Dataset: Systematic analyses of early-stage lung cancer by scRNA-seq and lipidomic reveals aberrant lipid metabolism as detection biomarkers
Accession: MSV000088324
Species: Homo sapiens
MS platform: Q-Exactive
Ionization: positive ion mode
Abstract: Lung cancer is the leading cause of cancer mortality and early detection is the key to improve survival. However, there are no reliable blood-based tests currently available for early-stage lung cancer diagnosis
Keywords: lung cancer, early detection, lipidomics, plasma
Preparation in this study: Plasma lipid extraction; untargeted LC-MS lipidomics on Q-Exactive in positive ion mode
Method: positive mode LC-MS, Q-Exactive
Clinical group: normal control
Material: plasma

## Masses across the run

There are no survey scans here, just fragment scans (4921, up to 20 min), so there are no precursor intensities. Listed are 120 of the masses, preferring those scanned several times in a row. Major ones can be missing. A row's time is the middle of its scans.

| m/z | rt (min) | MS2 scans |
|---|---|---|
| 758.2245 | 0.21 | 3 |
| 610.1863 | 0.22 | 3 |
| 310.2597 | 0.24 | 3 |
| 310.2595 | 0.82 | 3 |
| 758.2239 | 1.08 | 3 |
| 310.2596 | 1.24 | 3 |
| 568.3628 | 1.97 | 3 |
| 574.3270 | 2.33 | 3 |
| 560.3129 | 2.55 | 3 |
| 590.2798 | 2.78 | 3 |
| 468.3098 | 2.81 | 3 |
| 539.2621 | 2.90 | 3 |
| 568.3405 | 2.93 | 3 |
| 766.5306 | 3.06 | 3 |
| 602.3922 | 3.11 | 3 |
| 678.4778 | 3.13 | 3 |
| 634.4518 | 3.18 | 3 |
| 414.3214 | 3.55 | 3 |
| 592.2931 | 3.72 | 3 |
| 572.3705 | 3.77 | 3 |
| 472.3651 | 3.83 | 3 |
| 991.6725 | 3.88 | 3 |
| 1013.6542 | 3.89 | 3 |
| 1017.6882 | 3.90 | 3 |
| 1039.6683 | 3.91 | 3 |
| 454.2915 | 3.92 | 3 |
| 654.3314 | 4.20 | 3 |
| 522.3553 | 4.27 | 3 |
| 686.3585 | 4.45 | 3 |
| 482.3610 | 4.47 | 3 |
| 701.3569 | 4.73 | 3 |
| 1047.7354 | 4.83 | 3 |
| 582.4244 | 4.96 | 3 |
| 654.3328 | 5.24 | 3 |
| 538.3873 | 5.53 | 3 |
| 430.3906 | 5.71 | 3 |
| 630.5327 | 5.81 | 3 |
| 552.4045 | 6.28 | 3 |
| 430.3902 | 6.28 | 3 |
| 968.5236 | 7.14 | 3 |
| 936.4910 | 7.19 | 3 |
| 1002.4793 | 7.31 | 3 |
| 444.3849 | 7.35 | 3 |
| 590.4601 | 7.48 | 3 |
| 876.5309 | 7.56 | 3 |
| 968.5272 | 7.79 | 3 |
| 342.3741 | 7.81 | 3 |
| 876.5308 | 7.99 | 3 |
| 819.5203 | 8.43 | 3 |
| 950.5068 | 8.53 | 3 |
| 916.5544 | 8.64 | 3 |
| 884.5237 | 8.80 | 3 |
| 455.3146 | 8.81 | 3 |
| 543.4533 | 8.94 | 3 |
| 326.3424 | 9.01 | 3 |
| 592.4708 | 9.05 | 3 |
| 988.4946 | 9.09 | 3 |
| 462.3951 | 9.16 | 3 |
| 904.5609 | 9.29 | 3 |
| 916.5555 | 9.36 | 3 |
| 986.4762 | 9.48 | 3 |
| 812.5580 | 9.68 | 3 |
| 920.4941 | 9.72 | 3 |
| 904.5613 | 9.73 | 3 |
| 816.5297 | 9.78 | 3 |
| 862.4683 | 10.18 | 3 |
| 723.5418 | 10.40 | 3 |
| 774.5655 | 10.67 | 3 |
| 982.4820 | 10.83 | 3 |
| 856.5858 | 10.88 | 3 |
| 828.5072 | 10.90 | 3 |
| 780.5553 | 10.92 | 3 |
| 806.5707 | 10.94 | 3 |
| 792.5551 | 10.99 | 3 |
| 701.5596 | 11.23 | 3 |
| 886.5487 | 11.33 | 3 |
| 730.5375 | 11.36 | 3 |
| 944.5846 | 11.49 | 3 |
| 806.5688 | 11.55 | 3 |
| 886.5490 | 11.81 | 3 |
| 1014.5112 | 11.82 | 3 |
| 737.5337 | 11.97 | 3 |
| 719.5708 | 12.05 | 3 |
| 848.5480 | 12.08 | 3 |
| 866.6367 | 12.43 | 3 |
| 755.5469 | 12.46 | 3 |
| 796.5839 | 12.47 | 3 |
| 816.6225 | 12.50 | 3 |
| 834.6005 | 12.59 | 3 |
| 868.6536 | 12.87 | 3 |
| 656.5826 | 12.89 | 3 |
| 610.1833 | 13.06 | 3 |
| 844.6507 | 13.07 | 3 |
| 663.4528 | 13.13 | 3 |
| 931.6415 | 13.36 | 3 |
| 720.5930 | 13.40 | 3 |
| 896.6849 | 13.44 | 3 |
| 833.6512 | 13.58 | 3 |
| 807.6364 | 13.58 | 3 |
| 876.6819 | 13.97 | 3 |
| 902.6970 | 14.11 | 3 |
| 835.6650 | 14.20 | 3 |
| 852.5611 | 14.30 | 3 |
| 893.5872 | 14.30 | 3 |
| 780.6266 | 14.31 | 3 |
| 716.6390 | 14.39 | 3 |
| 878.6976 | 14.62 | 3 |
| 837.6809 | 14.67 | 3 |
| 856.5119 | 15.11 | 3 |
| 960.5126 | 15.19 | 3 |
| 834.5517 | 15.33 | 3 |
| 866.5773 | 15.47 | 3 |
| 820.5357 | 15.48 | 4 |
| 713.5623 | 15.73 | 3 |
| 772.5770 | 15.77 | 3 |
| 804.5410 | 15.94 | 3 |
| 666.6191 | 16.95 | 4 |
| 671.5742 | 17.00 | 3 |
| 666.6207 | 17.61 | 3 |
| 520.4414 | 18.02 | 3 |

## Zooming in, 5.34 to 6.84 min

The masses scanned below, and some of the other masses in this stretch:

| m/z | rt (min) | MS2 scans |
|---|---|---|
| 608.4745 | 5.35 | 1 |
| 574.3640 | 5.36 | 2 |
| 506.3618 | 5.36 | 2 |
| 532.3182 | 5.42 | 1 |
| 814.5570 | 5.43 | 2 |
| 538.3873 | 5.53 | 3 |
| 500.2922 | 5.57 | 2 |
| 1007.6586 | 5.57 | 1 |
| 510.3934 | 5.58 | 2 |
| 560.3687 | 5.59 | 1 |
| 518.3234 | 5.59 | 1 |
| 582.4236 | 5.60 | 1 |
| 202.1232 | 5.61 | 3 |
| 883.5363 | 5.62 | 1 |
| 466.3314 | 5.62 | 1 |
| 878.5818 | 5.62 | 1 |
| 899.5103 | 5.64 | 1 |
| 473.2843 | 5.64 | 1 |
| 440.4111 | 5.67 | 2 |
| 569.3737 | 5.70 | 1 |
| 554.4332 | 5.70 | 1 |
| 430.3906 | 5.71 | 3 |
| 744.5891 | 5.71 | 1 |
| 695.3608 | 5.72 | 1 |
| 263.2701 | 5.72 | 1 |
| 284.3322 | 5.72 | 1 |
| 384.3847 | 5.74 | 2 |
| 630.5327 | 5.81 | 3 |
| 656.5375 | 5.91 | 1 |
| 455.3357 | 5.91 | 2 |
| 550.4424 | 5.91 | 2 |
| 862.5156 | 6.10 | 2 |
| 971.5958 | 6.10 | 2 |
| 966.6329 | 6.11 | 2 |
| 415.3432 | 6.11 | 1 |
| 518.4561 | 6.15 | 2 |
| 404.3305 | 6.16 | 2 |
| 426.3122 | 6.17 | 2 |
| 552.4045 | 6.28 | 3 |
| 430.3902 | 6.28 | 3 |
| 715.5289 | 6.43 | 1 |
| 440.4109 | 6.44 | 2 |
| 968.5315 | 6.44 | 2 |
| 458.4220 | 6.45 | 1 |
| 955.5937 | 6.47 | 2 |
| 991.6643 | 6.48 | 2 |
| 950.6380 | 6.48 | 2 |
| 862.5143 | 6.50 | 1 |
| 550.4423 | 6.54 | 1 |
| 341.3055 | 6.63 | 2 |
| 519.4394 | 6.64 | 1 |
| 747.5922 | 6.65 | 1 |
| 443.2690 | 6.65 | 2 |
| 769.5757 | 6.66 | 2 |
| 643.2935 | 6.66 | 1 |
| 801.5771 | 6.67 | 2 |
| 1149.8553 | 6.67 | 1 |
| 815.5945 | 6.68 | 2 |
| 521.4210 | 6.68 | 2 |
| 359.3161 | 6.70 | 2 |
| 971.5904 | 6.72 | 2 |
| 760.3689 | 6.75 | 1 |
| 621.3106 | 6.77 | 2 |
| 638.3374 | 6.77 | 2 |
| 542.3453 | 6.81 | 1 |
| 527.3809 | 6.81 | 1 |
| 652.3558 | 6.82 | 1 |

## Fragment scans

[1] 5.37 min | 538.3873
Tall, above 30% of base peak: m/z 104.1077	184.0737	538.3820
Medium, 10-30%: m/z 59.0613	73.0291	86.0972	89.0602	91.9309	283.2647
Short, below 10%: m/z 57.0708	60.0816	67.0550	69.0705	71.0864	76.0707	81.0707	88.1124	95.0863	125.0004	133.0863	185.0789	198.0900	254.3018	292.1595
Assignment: Level 3: LPC 19:0 | C27H56NO7P | [M+H]+.
Peak formulas, by exact mass:
  283.2647 C18H35O2+
  198.0900 C6H17NO4P+
  125.0004 C2H6O4P+
  104.1077 C5H14NO+
  88.1124 C5H14N+
  86.0972 C5H12N+
  73.0291 C3H5O2+
  71.0864 C5H11+
  60.0816 C3H10N+

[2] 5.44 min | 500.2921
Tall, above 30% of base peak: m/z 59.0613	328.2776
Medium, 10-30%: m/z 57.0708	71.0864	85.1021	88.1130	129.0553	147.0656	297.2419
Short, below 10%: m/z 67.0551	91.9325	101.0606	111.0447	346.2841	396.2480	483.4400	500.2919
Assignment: Small ions: 88.1130 C5H14N+, 85.1021 C6H13+, 71.0864 C5H11+, 59.0613 C2H7N2+, 57.0708 C4H9+. Ranked ion formulas (unconfirmed): C31H38N3O3+ 0.10. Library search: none.

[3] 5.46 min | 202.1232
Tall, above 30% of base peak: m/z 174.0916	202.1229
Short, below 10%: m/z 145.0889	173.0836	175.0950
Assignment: Tentatively 6-ethoxy-2,4-dimethylquinoline, CCOc1ccc2nc(C)cc(C)c2c1 (C13H15NO, [M+H]+).
Peak formulas, by exact mass:
  202.1229 C13H16NO+ precursor
  174.0916 C11H12NO+ (loss of C2H4)
Structure candidates for C13H15NO [M+H]+, most likely first:
  0.66 6-ethoxy-2,4-dimethylquinoline, CCOc1ccc2nc(C)cc(C)c2c1
  0.34 something else

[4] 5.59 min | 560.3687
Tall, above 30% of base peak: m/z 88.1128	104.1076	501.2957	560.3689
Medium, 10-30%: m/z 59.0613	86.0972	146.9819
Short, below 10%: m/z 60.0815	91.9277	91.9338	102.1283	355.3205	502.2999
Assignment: This mass peaks at the same time as that of scan 1, and the two masses fit one molecule, C27H56NO7P, as [M+H]+ there and [M+Na]+ here. Tentatively the lipid LPC 19:0 (C27H56NO7P, [M+Na]+).
Peak formulas, by exact mass:
  560.3689 C27H56NNaO7P+ precursor
  501.2957 C24H47NaO7P+ (loss of C3H9N)
  355.3205 C22H43O3+
  146.9819 C2H5NaO4P+
  104.1076 C5H14NO+
  88.1128 C5H14N+
  86.0972 C5H12N+

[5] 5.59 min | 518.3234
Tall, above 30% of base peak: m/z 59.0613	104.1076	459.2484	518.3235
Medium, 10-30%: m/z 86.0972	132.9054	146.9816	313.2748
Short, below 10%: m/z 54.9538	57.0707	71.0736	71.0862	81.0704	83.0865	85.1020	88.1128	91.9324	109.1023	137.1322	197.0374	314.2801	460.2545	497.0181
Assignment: Tentatively the lipid LPC 16:0 (C24H50NO7P, [M+Na]+).
Peak formulas, by exact mass:
  518.3235 C24H50NNaO7P+ precursor
  459.2484 C21H41NaO7P+ (loss of C3H9N)
  313.2748 C19H37O3+
  146.9816 C2H5NaO4P+
  104.1076 C5H14NO+
  88.1128 C5H14N+
  86.0972 C5H12N+
  81.0704 C6H9+
  71.0862 C5H11+
  57.0707 C4H9+

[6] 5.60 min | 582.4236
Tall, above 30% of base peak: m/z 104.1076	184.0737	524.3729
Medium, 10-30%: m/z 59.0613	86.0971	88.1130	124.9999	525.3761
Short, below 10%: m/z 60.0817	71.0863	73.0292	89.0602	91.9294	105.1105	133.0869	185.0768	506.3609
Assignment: Small ions: 104.1076 C5H14NO+, 88.1130 C5H14N+, 86.0971 C5H12N+, 73.0292 C3H5O2+, 60.0817 C3H10N+, 59.0613 C2H7N2+. Commonly read as 104.1076 (choline), though other structures fit. Formula: undetermined. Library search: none.

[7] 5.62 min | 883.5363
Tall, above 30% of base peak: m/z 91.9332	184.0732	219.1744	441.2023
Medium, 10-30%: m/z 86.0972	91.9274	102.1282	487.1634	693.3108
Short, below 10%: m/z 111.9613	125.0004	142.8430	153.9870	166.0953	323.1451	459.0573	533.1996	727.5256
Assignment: Small ions: 102.1282 C6H16N+, 86.0972 C5H12N+. Formula: undetermined. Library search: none.

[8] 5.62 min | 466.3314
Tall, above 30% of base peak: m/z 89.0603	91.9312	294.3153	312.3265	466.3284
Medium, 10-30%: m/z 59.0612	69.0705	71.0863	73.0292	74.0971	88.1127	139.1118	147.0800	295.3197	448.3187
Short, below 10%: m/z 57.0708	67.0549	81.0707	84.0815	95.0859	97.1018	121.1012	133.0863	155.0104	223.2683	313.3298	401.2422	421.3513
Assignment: Likely the lipid LPE O-18:1 (C23H48NO6P, [M+H]+).
Peak formulas, by exact mass:
  466.3284 C23H49NO6P+ precursor
  448.3187 C23H47NO5P+ (loss of H2O)
  312.3265 C20H42NO+
  294.3153 C20H40N+
  155.0104 C3H8O5P+
  147.0800 C10H11O+
  139.1118 C9H15O+
  121.1012 C9H13+
  97.1018 C7H13+
  95.0859 C7H11+
  88.1127 C5H14N+
  84.0815 C5H10N+
  81.0707 C6H9+
  74.0971 C4H12N+
  73.0292 C3H5O2+
  71.0863 C5H11+
  69.0705 C5H9+
  67.0549 C5H7+
  57.0708 C4H9+

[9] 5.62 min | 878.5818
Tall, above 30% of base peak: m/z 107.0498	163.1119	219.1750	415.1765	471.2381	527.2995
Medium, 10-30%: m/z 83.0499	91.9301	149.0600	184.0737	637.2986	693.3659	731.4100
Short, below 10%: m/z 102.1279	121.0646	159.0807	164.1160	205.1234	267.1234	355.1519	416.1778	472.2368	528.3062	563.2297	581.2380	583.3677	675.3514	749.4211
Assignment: C52H80NO10+; most likely C52H76O10 as [M+NH4]+. No structure assigned. Class: Benzene and substituted derivatives.
Peak formulas, by exact mass:
  693.3659 C40H53O10+
  583.3677 C35H51O7+
  581.2380 C32H37O10+
  527.2995 C31H43O7+
  472.2368 C26H34NO7+
  415.1765 C23H27O7+
  355.1519 C28H19+
  219.1750 C15H23O+
  205.1234 C13H17O2+
  163.1119 C11H15O+
  159.0807 C11H11O+
  149.0600 C9H9O2+
  107.0498 C7H7O+
  83.0499 C5H7O+

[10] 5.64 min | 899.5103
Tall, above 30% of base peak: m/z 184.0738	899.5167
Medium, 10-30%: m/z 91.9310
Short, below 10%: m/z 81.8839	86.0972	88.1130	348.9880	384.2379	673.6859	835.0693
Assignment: Elutes with scan 9, and together they fit one molecule, C52H76O10, as [M+NH4]+ there and [M+K]+ here. Going by this scan only: Small ions: 88.1130 C5H14N+, 86.0972 C5H12N+. Formula: undetermined. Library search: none.

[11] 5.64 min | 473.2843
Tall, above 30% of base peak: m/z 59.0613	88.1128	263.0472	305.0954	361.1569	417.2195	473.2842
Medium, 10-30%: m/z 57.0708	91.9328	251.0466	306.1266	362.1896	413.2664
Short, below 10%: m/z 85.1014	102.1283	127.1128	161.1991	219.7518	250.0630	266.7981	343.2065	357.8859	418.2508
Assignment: Losses from the precursor: C2H4O2 to 413.2664. Small ions: 102.1283 C6H16N+, 88.1128 C5H14N+, 59.0613 C2H7N2+, 57.0708 C4H9+. Formula: undetermined. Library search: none.

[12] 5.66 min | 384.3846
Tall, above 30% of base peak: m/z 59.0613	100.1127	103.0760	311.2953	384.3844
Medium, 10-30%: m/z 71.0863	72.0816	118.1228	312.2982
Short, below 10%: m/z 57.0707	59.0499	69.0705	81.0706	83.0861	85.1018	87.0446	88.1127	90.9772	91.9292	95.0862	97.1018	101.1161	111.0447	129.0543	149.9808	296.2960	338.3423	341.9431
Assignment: Tentatively Diethylaminoethyl stearate, CCCCCCCCCCCCCCCCCC(=O)OCCN(CC)CC or a related isomer (C24H49NO2, [M+H]+). Class: Fatty Acyls.
Peak formulas, by exact mass:
  384.3844 C24H50NO2+ precursor
  338.3423 C22H44NO+ (loss of C2H6O)
  311.2953 C20H39O2+ (loss of C4H11N)
  296.2960 C19H38NO+ (loss of C5H12O)
  118.1228 C6H16NO+
  103.0760 C5H11O2+
  100.1127 C6H14N+
  85.1018 C6H13+
  83.0861 C6H11+
  81.0706 C6H9+
  72.0816 C4H10N+
  71.0863 C5H11+
  59.0499 C3H7O+
  57.0707 C4H9+

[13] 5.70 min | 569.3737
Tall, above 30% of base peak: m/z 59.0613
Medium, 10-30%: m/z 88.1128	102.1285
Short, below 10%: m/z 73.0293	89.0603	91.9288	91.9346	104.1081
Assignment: Small ions: 102.1285 C6H16N+, 89.0603 C4H9O2+, 88.1128 C5H14N+, 73.0293 C3H5O2+, 59.0613 C2H7N2+. Ranked ion formulas (unconfirmed): C37H49N2O3+ 0.11. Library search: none.

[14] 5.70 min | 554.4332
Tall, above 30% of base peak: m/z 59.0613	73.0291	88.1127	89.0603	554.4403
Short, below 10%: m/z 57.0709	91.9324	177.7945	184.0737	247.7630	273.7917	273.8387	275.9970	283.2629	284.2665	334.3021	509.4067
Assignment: Small ions: 89.0603 C4H9O2+, 88.1127 C5H14N+, 73.0291 C3H5O2+, 59.0613 C2H7N2+. Commonly read as 89.0603 (polyethylene glycol unit), though other structures fit. Ranked ion formulas (unconfirmed): C34H56N3O3+ 0.09. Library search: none.

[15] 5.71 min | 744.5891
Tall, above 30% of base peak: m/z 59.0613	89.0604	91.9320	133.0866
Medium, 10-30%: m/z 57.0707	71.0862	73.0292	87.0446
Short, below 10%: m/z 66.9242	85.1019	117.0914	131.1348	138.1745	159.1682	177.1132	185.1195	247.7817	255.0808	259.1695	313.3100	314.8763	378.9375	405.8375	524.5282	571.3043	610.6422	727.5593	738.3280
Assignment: Small ions: 89.0604 C4H9O2+, 87.0446 C4H7O2+, 85.1019 C6H13+, 73.0292 C3H5O2+, 71.0862 C5H11+, 59.0613 C2H7N2+, 57.0707 C4H9+. Commonly read as 89.0604 (polyethylene glycol unit), though other structures fit. Formula: undetermined. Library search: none.

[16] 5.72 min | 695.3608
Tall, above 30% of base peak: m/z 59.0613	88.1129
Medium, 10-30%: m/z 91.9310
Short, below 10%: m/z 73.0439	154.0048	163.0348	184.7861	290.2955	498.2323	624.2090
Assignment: Tentative composition C35H57N2O8P2+. This ion alone may not settle the call.
Peak formulas, by exact mass:
  163.0348 C4H7N2O5+
  88.1129 C5H14N+
  59.0613 C2H7N2+

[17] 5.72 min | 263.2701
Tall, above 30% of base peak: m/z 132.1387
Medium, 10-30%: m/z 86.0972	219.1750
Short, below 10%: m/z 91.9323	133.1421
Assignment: Tentative composition C14H35N2O2+.
Peak formulas, by exact mass:
  132.1387 C7H18NO+
  86.0972 C5H12N+

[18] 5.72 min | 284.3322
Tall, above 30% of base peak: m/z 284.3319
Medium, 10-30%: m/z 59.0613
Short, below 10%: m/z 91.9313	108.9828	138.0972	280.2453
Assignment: Tentative composition C19H42N+.

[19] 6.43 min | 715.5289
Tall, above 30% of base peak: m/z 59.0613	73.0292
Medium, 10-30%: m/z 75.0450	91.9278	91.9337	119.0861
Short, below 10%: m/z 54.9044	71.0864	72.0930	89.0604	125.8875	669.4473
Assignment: Small ions: 119.0861 C9H11+, 75.0450 C3H7O2+, 73.0292 C3H5O2+, 71.0864 C5H11+, 59.0613 C2H7N2+. Formula: undetermined. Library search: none.

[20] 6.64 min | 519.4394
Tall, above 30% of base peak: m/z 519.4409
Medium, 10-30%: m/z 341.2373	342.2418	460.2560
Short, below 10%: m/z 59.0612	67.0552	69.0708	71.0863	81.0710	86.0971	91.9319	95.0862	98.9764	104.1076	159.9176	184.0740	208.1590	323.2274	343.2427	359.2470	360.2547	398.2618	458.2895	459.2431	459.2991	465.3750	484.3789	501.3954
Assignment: Tentative composition C31H60NaO4+. This ion alone may not settle the call.

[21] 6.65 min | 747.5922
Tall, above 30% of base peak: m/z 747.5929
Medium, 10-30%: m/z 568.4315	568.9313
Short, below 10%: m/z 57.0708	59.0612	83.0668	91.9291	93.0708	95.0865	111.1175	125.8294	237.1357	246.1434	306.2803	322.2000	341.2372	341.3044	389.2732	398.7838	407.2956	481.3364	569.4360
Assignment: Tentative composition C42H84O8P+. A better scan would help confirm this.

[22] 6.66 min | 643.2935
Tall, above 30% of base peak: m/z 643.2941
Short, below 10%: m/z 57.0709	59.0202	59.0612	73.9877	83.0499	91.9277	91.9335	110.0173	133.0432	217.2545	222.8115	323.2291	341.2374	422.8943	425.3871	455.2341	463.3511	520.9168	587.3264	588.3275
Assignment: Tentative composition C33H50NaO7P2+. This ion alone may not settle the call.

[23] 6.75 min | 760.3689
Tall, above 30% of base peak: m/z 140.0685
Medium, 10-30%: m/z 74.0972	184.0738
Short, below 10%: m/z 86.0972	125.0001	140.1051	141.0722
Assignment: Small ions: 86.0972 C5H12N+, 74.0972 C4H12N+. Formula: undetermined. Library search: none.

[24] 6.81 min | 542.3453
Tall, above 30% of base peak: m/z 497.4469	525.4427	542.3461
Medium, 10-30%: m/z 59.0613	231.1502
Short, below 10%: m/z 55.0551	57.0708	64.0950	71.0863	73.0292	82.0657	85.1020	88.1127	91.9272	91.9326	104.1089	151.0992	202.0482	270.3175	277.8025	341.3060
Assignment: Small ions: 88.1127 C5H14N+, 85.1020 C6H13+, 82.0657 C5H8N+, 71.0863 C5H11+, 59.0613 C2H7N2+, 57.0708 C4H9+. Formula: undetermined. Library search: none.

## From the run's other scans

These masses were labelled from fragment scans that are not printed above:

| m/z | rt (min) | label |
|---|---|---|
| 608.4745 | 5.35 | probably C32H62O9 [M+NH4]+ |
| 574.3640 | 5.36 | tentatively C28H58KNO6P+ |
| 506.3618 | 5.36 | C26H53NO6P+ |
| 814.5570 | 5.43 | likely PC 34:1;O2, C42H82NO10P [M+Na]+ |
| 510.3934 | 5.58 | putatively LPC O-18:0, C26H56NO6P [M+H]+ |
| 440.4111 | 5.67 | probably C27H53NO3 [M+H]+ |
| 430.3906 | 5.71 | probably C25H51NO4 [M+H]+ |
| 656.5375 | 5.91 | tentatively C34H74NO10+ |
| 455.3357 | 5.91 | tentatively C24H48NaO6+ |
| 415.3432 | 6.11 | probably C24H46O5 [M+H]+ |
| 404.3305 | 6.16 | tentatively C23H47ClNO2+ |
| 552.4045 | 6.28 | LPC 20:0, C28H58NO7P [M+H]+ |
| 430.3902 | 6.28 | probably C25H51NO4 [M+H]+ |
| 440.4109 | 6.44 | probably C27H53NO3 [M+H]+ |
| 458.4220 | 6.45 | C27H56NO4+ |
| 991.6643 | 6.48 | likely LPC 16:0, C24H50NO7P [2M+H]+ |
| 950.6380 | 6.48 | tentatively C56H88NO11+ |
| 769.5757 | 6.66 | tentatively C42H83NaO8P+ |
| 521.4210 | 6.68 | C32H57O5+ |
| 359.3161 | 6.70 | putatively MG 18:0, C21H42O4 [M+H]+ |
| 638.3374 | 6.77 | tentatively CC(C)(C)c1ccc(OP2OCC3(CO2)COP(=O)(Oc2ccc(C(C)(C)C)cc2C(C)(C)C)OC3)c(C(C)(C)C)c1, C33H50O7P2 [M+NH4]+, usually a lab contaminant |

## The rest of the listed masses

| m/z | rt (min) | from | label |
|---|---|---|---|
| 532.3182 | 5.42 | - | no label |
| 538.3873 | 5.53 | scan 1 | LPC 19:0, C27H56NO7P [M+H]+ |
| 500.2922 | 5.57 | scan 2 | no label |
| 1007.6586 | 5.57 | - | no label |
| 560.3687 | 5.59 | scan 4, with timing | probably [M+Na]+ of the molecule that gives 538.3873 (LPC 19:0) |
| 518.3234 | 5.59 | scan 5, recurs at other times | tentatively LPC 16:0, C24H50NO7P [M+Na]+ (perhaps background, or a peak's tail) |
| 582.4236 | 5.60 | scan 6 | no label |
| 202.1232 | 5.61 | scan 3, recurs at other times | tentatively 6-ethoxy-2,4-dimethylquinoline, C13H15NO [M+H]+ (perhaps background, or a peak's tail) |
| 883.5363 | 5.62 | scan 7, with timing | probably [M+Na]+ of the molecule that gives 878.5818 (C52H76O10) |
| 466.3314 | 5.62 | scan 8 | likely LPE O-18:1, C23H48NO6P [M+H]+ |
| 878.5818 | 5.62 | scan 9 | probably C52H76O10 [M+NH4]+ |
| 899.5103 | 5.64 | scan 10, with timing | probably [M+K]+ of the molecule that gives 878.5818 (C52H76O10) |
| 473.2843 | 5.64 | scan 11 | no label |
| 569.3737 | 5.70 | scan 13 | no label |
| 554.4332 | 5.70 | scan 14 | no label |
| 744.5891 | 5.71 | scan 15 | no label |
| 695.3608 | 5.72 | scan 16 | tentatively C35H57N2O8P2+ |
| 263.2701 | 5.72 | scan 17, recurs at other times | tentatively C14H35N2O2+ (perhaps background, or a peak's tail) |
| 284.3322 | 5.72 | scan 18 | tentatively C19H42N+ |
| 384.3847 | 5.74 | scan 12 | tentatively Diethylaminoethyl stearate or an isomer, C24H49NO2 [M+H]+, usually a lab contaminant |
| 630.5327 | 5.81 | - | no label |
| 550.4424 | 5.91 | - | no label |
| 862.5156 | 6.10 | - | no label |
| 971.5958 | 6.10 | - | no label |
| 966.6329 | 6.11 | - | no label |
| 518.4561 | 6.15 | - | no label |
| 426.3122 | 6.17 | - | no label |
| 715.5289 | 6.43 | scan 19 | no label |
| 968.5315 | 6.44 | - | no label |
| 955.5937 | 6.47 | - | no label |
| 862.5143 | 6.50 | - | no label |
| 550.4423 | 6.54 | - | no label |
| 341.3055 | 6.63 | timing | probably [M+H-H2O]+ of the molecule that gives 359.3161 (putatively MG 18:0) |
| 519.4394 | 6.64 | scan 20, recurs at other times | tentatively C31H60NaO4+ (perhaps background, or a peak's tail) |
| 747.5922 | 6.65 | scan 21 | tentatively C42H84O8P+ |
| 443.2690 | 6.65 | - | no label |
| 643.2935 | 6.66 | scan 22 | tentatively C33H50NaO7P2+ |
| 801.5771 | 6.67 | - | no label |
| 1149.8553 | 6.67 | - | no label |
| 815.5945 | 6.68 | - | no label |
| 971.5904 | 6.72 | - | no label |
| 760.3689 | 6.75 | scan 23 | no label |
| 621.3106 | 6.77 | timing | probably [M+H]+ of the molecule that gives 638.3374 (C33H50O7P2), usually a lab contaminant |
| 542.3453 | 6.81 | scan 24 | no label |
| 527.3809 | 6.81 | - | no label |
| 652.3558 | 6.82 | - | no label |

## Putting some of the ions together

- At 5.53 min, 2 masses probably come from one molecule, LPC 19:0 (C27H56NO7P): 538.3873 [M+H]+ and 560.3687 [M+Na]+.
- At 5.62 min, 3 masses probably come from one molecule, C52H76O10: 878.5818 [M+NH4]+, 883.5363 [M+Na]+ and 899.5103 [M+K]+.
- At 6.70 min, 2 masses probably come from one molecule, putatively MG 18:0 (C21H42O4): 359.3161 [M+H]+ and 341.3055 [M+H-H2O]+.
- At 6.77 min, 2 masses probably come from one molecule, tentatively CC(C)(C)c1ccc(OP2OCC3(CO2)COP(=O)(Oc2ccc(C(C)(C)C)cc2C(C)(C)C)OC3)c(C(C)(C)C)c1 (C33H50O7P2), usually a lab contaminant: 638.3374 [M+NH4]+ and 621.3106 [M+H]+.